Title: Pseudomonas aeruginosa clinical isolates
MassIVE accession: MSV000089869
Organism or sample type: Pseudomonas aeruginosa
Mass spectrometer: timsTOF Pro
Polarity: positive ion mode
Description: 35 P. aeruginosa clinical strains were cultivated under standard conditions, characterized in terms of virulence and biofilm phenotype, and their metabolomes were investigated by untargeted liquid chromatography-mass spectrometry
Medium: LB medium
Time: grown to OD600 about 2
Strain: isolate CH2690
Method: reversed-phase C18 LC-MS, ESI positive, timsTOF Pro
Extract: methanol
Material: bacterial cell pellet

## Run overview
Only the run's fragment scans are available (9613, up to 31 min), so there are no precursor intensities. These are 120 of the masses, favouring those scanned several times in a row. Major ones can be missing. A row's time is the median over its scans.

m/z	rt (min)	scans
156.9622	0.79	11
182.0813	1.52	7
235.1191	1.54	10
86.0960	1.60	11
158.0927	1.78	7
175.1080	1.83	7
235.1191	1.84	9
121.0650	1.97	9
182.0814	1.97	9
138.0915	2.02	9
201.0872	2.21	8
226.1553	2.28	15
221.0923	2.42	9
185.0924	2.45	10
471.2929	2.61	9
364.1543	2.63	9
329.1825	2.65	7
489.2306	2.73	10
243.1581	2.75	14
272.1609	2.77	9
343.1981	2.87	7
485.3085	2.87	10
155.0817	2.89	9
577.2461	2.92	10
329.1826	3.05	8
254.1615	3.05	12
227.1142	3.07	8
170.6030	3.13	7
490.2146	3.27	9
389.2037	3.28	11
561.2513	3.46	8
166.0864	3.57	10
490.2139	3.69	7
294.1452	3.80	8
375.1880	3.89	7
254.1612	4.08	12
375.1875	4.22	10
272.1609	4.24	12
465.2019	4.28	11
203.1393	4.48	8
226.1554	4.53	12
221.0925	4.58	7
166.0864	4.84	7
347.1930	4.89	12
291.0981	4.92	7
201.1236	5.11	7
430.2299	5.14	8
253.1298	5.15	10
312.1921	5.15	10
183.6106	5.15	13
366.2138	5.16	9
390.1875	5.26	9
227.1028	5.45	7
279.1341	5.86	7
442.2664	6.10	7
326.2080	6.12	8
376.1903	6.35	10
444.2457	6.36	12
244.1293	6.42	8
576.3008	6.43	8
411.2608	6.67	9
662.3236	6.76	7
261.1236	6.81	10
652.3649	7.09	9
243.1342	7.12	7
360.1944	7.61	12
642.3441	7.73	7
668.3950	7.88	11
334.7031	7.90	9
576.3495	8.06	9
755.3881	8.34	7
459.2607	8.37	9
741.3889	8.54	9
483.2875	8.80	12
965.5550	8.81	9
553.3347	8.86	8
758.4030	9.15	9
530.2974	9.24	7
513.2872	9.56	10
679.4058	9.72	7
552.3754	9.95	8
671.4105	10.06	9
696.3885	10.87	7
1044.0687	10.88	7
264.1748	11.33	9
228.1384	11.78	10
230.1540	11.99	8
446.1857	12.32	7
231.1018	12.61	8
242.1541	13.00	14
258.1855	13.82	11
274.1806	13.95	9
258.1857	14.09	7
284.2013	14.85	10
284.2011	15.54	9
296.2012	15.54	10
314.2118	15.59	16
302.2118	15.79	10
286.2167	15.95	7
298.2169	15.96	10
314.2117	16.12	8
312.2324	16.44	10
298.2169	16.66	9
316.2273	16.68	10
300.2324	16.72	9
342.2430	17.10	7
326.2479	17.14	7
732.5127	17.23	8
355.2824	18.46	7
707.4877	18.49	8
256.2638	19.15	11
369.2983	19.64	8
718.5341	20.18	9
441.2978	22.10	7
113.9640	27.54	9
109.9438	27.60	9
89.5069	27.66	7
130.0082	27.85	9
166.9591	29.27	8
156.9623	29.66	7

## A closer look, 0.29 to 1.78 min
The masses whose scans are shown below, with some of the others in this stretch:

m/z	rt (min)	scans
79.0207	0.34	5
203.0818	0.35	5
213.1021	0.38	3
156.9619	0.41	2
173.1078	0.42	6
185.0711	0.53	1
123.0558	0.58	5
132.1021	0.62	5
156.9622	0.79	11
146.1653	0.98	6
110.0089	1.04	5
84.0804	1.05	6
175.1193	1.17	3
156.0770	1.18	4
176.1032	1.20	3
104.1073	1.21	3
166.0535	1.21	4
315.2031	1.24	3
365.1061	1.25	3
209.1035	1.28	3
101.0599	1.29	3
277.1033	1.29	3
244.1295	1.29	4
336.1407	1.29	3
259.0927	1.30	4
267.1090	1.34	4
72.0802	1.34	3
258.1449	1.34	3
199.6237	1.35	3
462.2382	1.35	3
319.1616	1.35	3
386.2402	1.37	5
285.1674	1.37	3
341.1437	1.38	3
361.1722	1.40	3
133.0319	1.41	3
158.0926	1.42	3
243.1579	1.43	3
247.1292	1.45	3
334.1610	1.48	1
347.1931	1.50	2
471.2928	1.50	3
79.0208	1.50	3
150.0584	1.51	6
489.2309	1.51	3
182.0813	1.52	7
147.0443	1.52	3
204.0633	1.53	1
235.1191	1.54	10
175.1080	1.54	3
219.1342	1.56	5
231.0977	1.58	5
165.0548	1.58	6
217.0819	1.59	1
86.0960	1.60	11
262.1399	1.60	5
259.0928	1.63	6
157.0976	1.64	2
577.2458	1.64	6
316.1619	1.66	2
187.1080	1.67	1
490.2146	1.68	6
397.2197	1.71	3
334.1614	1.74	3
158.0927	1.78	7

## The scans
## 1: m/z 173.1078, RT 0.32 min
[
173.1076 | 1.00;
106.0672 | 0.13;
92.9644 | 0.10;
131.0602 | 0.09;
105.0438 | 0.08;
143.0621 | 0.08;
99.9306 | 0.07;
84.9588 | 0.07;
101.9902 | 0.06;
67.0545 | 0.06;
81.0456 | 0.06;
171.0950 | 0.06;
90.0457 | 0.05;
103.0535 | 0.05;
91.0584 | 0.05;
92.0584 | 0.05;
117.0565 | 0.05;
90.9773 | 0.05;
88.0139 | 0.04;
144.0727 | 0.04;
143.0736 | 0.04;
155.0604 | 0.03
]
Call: Ion formula probably C11H13N2+. This scan alone may not settle the call.

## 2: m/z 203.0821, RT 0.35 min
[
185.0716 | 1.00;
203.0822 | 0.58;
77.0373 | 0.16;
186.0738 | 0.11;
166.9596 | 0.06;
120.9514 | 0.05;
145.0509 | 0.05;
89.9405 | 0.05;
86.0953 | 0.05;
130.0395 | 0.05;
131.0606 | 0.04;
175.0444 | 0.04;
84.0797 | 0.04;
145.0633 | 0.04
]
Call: Tentatively Vasicinone, O=c1c2ccccc2nc2n1CCC2O (C11H10N2O2, [M+H]+).
Candidates for C11H10N2O2 [M+H]+, with the chance of each:
Vasicinone, O=c1c2ccccc2nc2n1CCC2O (0.57)
other (0.43)
Peak assignments:
131.0606 C8H7N2+ loss of C3H4O2
185.0716 C11H9N2O+ loss of H2O
203.0822 C11H11N2O2+ (precursor)

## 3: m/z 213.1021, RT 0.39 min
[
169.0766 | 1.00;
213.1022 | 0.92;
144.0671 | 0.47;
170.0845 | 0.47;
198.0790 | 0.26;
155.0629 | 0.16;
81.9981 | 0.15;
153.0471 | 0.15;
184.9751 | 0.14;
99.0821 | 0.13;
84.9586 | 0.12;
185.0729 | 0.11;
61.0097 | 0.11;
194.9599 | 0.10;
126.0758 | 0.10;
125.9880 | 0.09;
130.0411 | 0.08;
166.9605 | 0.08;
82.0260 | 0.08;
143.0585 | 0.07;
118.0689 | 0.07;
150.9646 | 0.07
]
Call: Tentatively Harmine, COc1ccc2c(c1)[nH]c1c(C)nccc12 (C13H12N2O, [M+H]+).
Candidates for C13H12N2O [M+H]+, with the chance of each:
Harmine, COc1ccc2c(c1)[nH]c1c(C)nccc12 (0.57)
6-Methoxyharman, COc1ccc2[nH]c3c(C)nccc3c2c1 (0.06)
7-methoxy-1-methyl-2H-pyrido[3,4-b]indole, COc1ccc2c3cc[nH]c(C)c-3nc2c1 (0.04)
other (0.33)
Peak assignments:
169.0766 C11H9N2+ loss of C2H4O
170.0845 C11H10N2+•
198.0790 C12H10N2O+•
213.1022 C13H13N2O+ (precursor)

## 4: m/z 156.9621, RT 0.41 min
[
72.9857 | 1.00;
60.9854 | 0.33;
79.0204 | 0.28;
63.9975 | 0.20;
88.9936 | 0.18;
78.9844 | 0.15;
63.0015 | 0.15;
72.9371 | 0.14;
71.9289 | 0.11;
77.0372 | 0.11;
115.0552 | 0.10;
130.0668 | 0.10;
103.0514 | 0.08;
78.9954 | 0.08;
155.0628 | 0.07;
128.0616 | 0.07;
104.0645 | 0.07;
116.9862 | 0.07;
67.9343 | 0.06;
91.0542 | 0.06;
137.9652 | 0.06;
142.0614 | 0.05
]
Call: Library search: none. No formula scored well.

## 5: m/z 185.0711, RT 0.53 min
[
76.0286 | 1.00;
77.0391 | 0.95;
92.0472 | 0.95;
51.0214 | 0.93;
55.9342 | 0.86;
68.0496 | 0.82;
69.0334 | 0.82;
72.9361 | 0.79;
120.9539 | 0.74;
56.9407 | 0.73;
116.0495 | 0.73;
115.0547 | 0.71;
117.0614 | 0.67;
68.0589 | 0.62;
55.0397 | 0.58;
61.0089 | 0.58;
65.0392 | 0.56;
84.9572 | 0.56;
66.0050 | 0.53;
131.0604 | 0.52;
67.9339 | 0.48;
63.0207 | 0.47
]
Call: Composition C11H9N2O+; not identified further. This ion alone may not settle the call. Some main peaks are unassigned, so the spectrum may be mixed.

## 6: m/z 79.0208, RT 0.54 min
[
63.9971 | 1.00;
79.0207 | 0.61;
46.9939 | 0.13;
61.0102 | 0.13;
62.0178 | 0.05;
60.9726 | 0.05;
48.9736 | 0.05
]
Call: [M+H]+ of C2H6OS, probably Dimethyl sulfoxide, C[S+](C)[O-].
Candidates for C2H6OS [M+H]+, with the chance of each:
Dimethyl sulfoxide, C[S+](C)[O-] (0.78)
other (0.22)
Peak assignments:
48.9736 HOS+ loss of C2H6
61.0102 C2H5S+ loss of H2O
79.0207 C2H7OS+ (precursor)

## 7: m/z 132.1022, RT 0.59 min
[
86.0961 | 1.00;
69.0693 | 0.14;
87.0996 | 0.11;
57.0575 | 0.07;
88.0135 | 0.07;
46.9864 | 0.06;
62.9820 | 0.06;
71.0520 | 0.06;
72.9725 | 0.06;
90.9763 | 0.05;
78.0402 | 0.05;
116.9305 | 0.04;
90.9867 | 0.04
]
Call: [M+H]+ of C6H13NO2; a weak lead is Leucine, CC(C)CC(N)C(=O)O or something close to it. Likely class: Carboxylic acids and derivatives. This scan alone may not settle the call.
Peak assignments:
69.0693 C5H9+ loss of CH5NO2
86.0961 C5H12N+ loss of CH2O2

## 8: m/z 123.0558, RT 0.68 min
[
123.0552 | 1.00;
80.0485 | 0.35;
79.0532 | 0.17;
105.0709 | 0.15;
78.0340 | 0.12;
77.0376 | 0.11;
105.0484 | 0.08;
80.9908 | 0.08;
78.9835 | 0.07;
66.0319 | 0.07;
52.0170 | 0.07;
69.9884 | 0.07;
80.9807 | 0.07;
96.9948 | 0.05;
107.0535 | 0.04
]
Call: Composition C6H7N2O+; not identified further. This scan alone may not settle the call.

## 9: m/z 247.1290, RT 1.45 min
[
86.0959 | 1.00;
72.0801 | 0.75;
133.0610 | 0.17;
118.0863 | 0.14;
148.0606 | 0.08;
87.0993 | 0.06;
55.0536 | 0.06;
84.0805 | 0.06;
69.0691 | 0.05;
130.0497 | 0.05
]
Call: Likely Val-Glu, CC(C)C(N)C(=O)NC(CCC(=O)O)C(=O)O or a close isomer (C10H18N2O5, [M+H]+). Likely class: Carboxylic acids and derivatives.
Peak assignments:
55.0536 C4H7+ loss of C6H12N2O5
69.0691 C5H9+ loss of C5H10N2O5
72.0801 C4H10N+ loss of C6H9NO5
84.0805 C5H10N+ loss of C5H9NO5
86.0959 C5H12N+ loss of C5H7NO5
118.0863 C5H12NO2+ loss of C5H7NO3
130.0497 C5H8NO3+ loss of C5H11NO2
133.0610 C4H9N2O3+ loss of C6H10O2
148.0606 C5H10NO4+ loss of C5H9NO

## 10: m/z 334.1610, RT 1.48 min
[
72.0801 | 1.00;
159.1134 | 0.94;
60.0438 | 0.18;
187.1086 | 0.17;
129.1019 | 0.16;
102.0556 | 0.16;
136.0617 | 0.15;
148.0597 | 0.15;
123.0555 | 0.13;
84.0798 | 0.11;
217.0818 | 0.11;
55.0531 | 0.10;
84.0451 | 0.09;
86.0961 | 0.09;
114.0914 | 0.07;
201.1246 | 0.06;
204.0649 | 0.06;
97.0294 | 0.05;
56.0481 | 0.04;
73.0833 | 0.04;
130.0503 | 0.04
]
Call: [M+H]+ of C13H23N3O7; a weak lead is Ser-Val-Glu, CC(C)C(NC(=O)C(N)CO)C(=O)NC(CCC(=O)O)C(=O)O or something close to it.
Peak assignments:
60.0438 C2H6NO+
72.0801 C4H10N+
84.0451 C4H6NO+
86.0961 C5H12N+
97.0294 C5H5O2+
102.0556 C4H8NO2+
114.0914 C6H12NO+
123.0555 C6H7N2O+
129.1019 C6H13N2O+
130.0503 C5H8NO3+
148.0597 C5H10NO4+ loss of C8H14N2O3
159.1134 C7H15N2O2+ loss of C6H9NO5
187.1086 C8H15N2O3+ loss of C5H9NO4
204.0649 C11H10NO3+
217.0818 C8H13N2O5+ loss of C5H11NO2

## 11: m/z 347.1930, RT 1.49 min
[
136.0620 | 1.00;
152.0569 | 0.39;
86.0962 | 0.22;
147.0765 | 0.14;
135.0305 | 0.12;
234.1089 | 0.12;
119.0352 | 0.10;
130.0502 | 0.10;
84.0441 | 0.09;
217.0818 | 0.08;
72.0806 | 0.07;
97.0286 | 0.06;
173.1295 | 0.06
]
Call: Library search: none. No formula scored well. Small ions: 147.0765 C5H11N2O3+, 136.0620 C5H6N5+, 135.0305 C5H3N4O+, 130.0502 C5H8NO3+, 119.0352 C5H3N4+, 97.0286 C5H5O2+, 86.0962 C5H12N+, 84.0441 C4H6NO+, 72.0806 C4H10N+.

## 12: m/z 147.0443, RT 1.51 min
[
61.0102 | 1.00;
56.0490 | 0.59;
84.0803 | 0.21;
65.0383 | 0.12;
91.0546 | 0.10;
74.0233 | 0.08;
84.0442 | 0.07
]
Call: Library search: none. No formula scored well. Small ions: 91.0546 C7H7+, 84.0803 C5H10N+, 84.0442 C4H6NO+, 65.0383 C5H5+, 56.0490 C3H6N+.

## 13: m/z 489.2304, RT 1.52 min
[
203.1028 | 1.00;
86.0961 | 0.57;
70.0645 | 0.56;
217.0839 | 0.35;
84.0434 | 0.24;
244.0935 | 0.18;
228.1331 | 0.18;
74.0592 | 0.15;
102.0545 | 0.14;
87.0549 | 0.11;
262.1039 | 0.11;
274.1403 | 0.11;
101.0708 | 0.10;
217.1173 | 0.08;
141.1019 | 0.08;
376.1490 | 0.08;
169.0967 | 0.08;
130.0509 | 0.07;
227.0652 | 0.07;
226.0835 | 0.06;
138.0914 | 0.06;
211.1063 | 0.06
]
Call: Ion formula probably C19H33N6O9+.
Peak assignments:
70.0645 C4H8N+
86.0961 C5H12N+
87.0549 C3H7N2O+
101.0708 C4H9N2O+
102.0545 C4H8NO2+
130.0509 C5H8NO3+
138.0914 C8H12NO+
141.1019 C7H13N2O+
169.0967 C8H13N2O2+
203.1028 C8H15N2O4+
217.0839 C9H9N6O+
228.1331 C8H16N6O2+•
244.0935 C9H14N3O5+
262.1039 C9H16N3O6+
274.1403 C11H20N3O5+

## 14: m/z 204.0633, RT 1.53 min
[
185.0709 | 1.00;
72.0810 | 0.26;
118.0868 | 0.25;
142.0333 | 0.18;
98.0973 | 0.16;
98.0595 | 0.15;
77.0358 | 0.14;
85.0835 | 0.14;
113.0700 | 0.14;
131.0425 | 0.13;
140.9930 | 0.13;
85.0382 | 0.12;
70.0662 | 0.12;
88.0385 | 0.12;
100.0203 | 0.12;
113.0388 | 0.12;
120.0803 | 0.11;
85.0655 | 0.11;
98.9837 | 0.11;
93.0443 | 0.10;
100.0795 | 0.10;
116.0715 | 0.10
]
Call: Composition C9H11NNaO3+; not identified further. This ion alone may not settle the call. Some main peaks are unassigned, so the spectrum may be mixed.

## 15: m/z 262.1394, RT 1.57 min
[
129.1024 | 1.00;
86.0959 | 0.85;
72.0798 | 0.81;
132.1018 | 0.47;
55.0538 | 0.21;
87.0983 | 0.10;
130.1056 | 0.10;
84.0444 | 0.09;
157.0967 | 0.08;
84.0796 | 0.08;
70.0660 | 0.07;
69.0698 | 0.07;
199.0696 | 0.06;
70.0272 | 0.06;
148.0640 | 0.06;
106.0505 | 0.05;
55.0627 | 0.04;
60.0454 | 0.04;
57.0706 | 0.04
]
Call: Likely formula C10H19N3O5 ([M+H]+, ion C10H20N3O5+).
Candidates for C10H19N3O5 [M+H]+, with the chance of each:
Gly-Val-Ser, CC(C)C(NC(=O)CN)C(=O)NC(CO)C(=O)O (0.10)
other (0.90)
Peak assignments:
55.0538 C4H7+
57.0706 C4H9+
60.0454 C2H6NO+
69.0698 C5H9+ loss of C5H11N3O5
70.0660 C4H8N+ loss of C6H12N2O5
84.0444 C4H6NO+ loss of C6H14N2O4
86.0959 C5H12N+ loss of C5H8N2O5
106.0505 C3H8NO3+ loss of C7H12N2O2
129.1024 C6H13N2O+ loss of C4H7NO4
132.1018 C6H14NO2+ loss of C4H6N2O3
157.0967 C7H13N2O2+ loss of C3H7NO3

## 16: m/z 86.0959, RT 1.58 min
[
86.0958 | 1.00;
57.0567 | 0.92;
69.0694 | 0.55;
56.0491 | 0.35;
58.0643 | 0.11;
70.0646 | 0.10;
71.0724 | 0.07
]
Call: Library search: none. No formula scored well. Losses from the precursor: NH3 to 69.0694, C2H4 to 58.0643. Small ions: 70.0646 C4H8N+, 69.0694 C5H9+, 56.0491 C3H6N+.

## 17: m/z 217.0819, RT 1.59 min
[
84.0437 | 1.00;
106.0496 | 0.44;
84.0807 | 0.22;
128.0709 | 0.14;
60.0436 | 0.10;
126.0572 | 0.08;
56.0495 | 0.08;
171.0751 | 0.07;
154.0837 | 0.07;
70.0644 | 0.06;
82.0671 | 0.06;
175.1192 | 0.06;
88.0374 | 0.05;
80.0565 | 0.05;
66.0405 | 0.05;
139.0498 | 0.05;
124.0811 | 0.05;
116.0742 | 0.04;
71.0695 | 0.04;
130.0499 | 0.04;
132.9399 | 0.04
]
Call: Likely formula C8H12N2O5 ([M+H]+, ion C8H13N2O5+). Likely class: Carboxylic acids and derivatives.
Candidates, with the chance of each:
O=C1CCC(C(=O)NC(CO)C(=O)O)N1 as [M+H]+ (0.43)
H-glu-ser-oh, NC(CCC(=O)O)C(=O)NC(CO)C(=O)O as [M+H-H2O]+ (0.07)
other (0.50)
Peak assignments:
56.0495 C3H6N+ loss of C5H7NO5
60.0436 C2H6NO+ loss of C6H7NO4
70.0644 C4H8N+ loss of C4H5NO5
84.0437 C4H6NO+ loss of C4H7NO4
84.0807 C5H10N+ loss of C3H3NO5
106.0496 C3H8NO3+ loss of C5H5NO2
128.0709 C6H10NO2+ loss of C2H3NO3
130.0499 C5H8NO3+ loss of C3H5NO2
139.0498 C6H7N2O2+ loss of C2H6O3

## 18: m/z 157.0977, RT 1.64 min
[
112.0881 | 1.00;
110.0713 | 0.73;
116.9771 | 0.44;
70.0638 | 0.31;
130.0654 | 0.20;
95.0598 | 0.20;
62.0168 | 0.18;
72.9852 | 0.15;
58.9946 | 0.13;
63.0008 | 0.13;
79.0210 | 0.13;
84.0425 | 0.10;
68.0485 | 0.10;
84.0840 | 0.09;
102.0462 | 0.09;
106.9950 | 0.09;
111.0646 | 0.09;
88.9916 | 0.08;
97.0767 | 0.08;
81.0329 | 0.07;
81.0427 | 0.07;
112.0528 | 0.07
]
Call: Ion formula probably C7H13N2O2+. This scan alone may not settle the call.

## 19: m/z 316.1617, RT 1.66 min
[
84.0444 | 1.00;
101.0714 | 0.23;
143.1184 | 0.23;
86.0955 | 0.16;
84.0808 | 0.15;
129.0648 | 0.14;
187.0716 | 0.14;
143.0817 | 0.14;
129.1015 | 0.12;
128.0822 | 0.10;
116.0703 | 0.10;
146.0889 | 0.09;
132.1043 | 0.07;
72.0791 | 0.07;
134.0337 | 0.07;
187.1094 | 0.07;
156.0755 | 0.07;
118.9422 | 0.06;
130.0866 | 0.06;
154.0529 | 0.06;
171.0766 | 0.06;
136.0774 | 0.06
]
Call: Ion formula probably C12H22N5O5+. Likely class: Carboxylic acids and derivatives.
Candidates for C12H21N5O5 [M+H]+, with the chance of each:
N2-Acetyl-glutaminyl-glutamamide, CC(=O)NC(CCC(N)=O)C(=O)NC(CCC(N)=O)C(N)=O (0.44)
other (0.56)
Peak assignments:
84.0444 C4H6NO+
84.0808 C5H10N+
86.0955 C5H12N+
101.0714 C4H9N2O+
116.0703 C5H10NO2+
128.0822 C5H10N3O+ loss of C7H12N2O4
129.1015 C6H13N2O+ loss of C6H9N3O4
130.0866 C6H12NO2+ loss of C6H10N4O3
143.0817 C6H11N2O2+ loss of C6H11N3O3
143.1184 C7H15N2O+ loss of C5H7N3O4
171.0766 C7H11N2O3+ loss of C5H11N3O2
187.0716 C7H11N2O4+ loss of C5H11N3O

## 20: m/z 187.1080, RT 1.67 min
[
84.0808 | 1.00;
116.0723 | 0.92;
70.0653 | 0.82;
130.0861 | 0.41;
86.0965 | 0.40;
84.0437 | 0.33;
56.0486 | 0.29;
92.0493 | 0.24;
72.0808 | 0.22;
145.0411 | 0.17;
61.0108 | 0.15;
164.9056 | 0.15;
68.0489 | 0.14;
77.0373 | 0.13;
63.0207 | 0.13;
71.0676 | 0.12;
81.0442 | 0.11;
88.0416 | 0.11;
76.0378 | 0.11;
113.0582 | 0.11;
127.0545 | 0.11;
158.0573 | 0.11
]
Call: Likely formula C8H14N2O3 ([M+H]+, ion C8H15N2O3+). Likely class: Carboxylic acids and derivatives.
Candidates for C8H14N2O3 [M+H]+, with the chance of each:
Alanyl-proline, CC(N)C(=O)N1CCCC1C(=O)O (0.46)
other (0.54)
Peak assignments:
56.0486 C3H6N+ loss of C5H9NO3
68.0489 C4H6N+ loss of C4H9NO3
70.0653 C4H8N+ loss of C4H7NO3
72.0808 C4H10N+ loss of C4H5NO3
81.0442 C4H5N2+ loss of C4H10O3
84.0437 C4H6NO+ loss of C4H9NO2
84.0808 C5H10N+ loss of C3H5NO3
86.0965 C5H12N+ loss of C3H3NO3
92.0493 C6H6N+
130.0861 C6H12NO2+ loss of C2H3NO

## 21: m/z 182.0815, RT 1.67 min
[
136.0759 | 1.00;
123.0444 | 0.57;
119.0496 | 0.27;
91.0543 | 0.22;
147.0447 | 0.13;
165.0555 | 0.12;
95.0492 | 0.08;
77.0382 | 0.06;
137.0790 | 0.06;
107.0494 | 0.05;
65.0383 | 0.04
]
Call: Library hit: Tyrosine; C9H11NO3; [M+H]+; NC(Cc1ccc(O)cc1)C(=O)O. Stereochemistry is not determined. Belongs to Organic acids and derivatives / Carboxylic acids and derivatives.
Peak assignments:
65.0383 C5H5+ loss of C4H7NO3
77.0382 C6H5+ loss of C3H7NO3
91.0543 C7H7+ loss of C2H5NO3
95.0492 C6H7O+ loss of C3H5NO2
107.0494 C7H7O+ loss of C2H5NO2
119.0496 C8H7O+ loss of CH5NO2
123.0444 C7H7O2+ loss of C2H5NO
136.0759 C8H10NO+ loss of CH2O2
147.0447 C9H7O2+ loss of H2O + NH3
165.0555 C9H9O3+ loss of NH3

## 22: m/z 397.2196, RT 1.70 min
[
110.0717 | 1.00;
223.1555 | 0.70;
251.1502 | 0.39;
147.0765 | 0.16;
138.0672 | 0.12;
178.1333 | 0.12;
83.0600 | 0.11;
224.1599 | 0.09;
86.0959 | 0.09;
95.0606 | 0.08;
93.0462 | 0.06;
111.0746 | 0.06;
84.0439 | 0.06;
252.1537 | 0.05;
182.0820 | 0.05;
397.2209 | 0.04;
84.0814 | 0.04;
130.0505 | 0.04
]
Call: [M+H]+ of C17H28N6O5; a weak lead is CCC(C)C(NC(=O)C(N)Cc1cnc[nH]1)C(=O)NC(CCC(N)=O)C(=O)O or something close to it. Likely class: Polypeptides.
Candidates for C17H28N6O5 [M+H]+, with the chance of each:
CCC(C)C(NC(=O)C(N)Cc1cnc[nH]1)C(=O)NC(CCC(N)=O)C(=O)O (0.18)
CC(C)CC(NC(=O)C(N)Cc1cnc[nH]1)C(=O)NC(CCC(N)=O)C(=O)O (0.10)
other (0.72)
Peak assignments:
83.0600 C4H7N2+
84.0439 C4H6NO+
84.0814 C5H10N+
86.0959 C5H12N+
95.0606 C5H7N2+
110.0717 C5H8N3+
130.0505 C5H8NO3+
138.0672 C6H8N3O+
147.0765 C5H11N2O3+
178.1333 C10H16N3+
182.0820 C9H12NO3+
223.1555 C11H19N4O+ loss of C6H10N2O4
251.1502 C12H19N4O2+ loss of C5H10N2O3
397.2209 C17H29N6O5+ (precursor)

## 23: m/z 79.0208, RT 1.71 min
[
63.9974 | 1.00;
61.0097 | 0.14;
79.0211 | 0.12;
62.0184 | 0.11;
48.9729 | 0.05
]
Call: [M+H]+ of C2H6OS, probably Dimethyl sulfoxide, C[S+](C)[O-].
Candidates for C2H6OS [M+H]+, with the chance of each:
Dimethyl sulfoxide, C[S+](C)[O-] (0.78)
other (0.22)

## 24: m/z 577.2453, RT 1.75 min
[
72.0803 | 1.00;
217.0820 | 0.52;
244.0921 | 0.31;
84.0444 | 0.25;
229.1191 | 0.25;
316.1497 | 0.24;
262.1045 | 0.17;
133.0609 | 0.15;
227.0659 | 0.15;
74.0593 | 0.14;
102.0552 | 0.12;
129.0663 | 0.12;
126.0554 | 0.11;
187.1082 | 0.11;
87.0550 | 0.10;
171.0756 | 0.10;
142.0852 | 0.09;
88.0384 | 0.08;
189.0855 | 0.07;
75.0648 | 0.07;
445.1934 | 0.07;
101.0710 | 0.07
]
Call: Likely formula C22H36N6O12 ([M+H]+, ion C22H37N6O12+).
Candidates for C22H36N6O12 [M+H]+, with the chance of each:
CC(C)C(NC(=O)C(CC(=O)O)NC(=O)C(N)C(C)O)C(=O)NC(CCC(=O)O)C(=O)NC(CC(N)=O)C(=O)O (in silico) (0.10)
other (0.90)
Peak assignments:
72.0803 C4H10N+
74.0593 C3H8NO+
84.0444 C4H6NO+
87.0550 C3H7N2O+
101.0710 C4H9N2O+
102.0552 C4H8NO2+
126.0554 C6H8NO2+
129.0663 C5H9N2O2+
133.0609 C4H9N2O3+
187.1082 C8H15N2O3+
217.0820 C8H13N2O5+
227.0659 C9H11N2O5+
244.0921 C9H14N3O5+
262.1045 C9H16N3O6+
316.1497 C13H22N3O6+
445.1934 C18H29N4O9+ loss of C4H8N2O3

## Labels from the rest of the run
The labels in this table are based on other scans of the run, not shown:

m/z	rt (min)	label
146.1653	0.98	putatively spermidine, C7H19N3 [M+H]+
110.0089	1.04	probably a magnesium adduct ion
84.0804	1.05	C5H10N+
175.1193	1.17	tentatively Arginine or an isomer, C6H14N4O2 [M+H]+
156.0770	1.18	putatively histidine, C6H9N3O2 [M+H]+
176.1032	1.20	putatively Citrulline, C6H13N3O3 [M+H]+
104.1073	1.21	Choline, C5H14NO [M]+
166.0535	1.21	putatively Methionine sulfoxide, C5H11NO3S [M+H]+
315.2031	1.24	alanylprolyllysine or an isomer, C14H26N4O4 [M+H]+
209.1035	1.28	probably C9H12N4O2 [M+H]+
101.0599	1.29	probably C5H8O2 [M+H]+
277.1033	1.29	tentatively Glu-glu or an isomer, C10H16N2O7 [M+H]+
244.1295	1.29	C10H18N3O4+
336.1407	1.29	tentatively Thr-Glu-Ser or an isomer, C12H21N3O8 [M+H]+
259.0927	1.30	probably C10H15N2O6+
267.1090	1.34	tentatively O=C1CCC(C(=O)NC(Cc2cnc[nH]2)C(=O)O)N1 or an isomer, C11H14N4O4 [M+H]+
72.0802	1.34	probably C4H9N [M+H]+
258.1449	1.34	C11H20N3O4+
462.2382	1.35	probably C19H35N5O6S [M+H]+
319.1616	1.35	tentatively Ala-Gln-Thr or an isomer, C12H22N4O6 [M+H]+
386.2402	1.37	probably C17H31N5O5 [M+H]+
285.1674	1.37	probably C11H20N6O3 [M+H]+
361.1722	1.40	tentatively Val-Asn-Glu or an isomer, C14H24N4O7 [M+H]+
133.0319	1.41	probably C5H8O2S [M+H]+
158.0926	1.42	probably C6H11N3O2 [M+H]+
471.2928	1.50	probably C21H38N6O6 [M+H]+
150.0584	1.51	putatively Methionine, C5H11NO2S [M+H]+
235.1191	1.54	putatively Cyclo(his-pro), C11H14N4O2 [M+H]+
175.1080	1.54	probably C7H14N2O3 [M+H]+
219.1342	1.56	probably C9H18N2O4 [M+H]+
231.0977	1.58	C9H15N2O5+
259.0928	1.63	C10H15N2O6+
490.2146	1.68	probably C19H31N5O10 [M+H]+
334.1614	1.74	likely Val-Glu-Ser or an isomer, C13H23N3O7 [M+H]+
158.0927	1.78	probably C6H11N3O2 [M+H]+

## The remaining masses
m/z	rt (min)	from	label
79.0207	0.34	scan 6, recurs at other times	likely Dimethyl sulfoxide, C2H6OS [M+H]+, usually a lab contaminant (perhaps background, or a peak's tail)
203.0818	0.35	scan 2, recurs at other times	tentatively Vasicinone, C11H10N2O2 [M+H]+ (perhaps background, or a peak's tail)
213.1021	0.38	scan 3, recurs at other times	tentatively Harmine, C13H12N2O [M+H]+ (perhaps background, or a peak's tail)
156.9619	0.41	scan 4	unassigned
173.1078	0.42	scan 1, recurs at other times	tentatively C11H13N2+ (perhaps background, or a peak's tail)
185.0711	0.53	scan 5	probably C11H9N2O+ (the spectrum may be mixed)
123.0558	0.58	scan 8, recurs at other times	probably C6H7N2O+ (perhaps background, or a peak's tail)
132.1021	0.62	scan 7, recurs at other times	tentatively Leucine or an isomer, C6H13NO2 [M+H]+ (perhaps background, or a peak's tail)
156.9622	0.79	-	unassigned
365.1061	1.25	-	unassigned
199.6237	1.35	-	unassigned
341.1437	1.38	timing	probably [M+Na]+ of the molecule that gives 319.1616 (tentatively Ala-Gln-Thr or an isomer)
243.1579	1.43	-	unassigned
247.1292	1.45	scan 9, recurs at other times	likely Val-Glu or an isomer, C10H18N2O5 [M+H]+ (perhaps background, or a peak's tail)
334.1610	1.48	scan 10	tentatively Ser-Val-Glu or an isomer, C13H23N3O7 [M+H]+
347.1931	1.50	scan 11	unassigned
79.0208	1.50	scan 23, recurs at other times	likely Dimethyl sulfoxide, C2H6OS [M+H]+, usually a lab contaminant (perhaps background, or a peak's tail)
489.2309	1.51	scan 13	tentatively C19H33N6O9+
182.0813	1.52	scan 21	putatively Tyrosine, C9H11NO3 [M+H]+
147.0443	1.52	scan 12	unassigned
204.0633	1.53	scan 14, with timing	probably [M+Na]+ of the molecule that gives 182.0813 (putatively Tyrosine)
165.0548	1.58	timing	probably [M+H-NH3]+ of the molecule that gives 182.0813 (putatively Tyrosine)
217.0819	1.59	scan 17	probably C8H12N2O5 [M+H]+
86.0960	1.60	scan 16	unassigned
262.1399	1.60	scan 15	probably C10H19N3O5 [M+H]+
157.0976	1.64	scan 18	tentatively C7H13N2O2+
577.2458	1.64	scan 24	probably C22H36N6O12 [M+H]+
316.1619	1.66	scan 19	tentatively C12H22N5O5+
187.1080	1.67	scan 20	probably C8H14N2O3 [M+H]+
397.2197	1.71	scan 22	tentatively CCC(C)C(NC(=O)C(N)Cc1cnc[nH]1)C(=O)NC(CCC(N)=O)C(=O)O or an isomer, C17H28N6O5 [M+H]+

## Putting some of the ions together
- At 1.35 min, 2 masses probably come from one molecule, tentatively Ala-Gln-Thr or an isomer (C12H22N4O6): 319.1616 [M+H]+ and 341.1437 [M+Na]+.
- At 1.52 min, 3 masses probably come from one molecule, putatively Tyrosine (C9H11NO3): 182.0813 [M+H]+, 204.0633 [M+Na]+ and 165.0548 [M+H-NH3]+.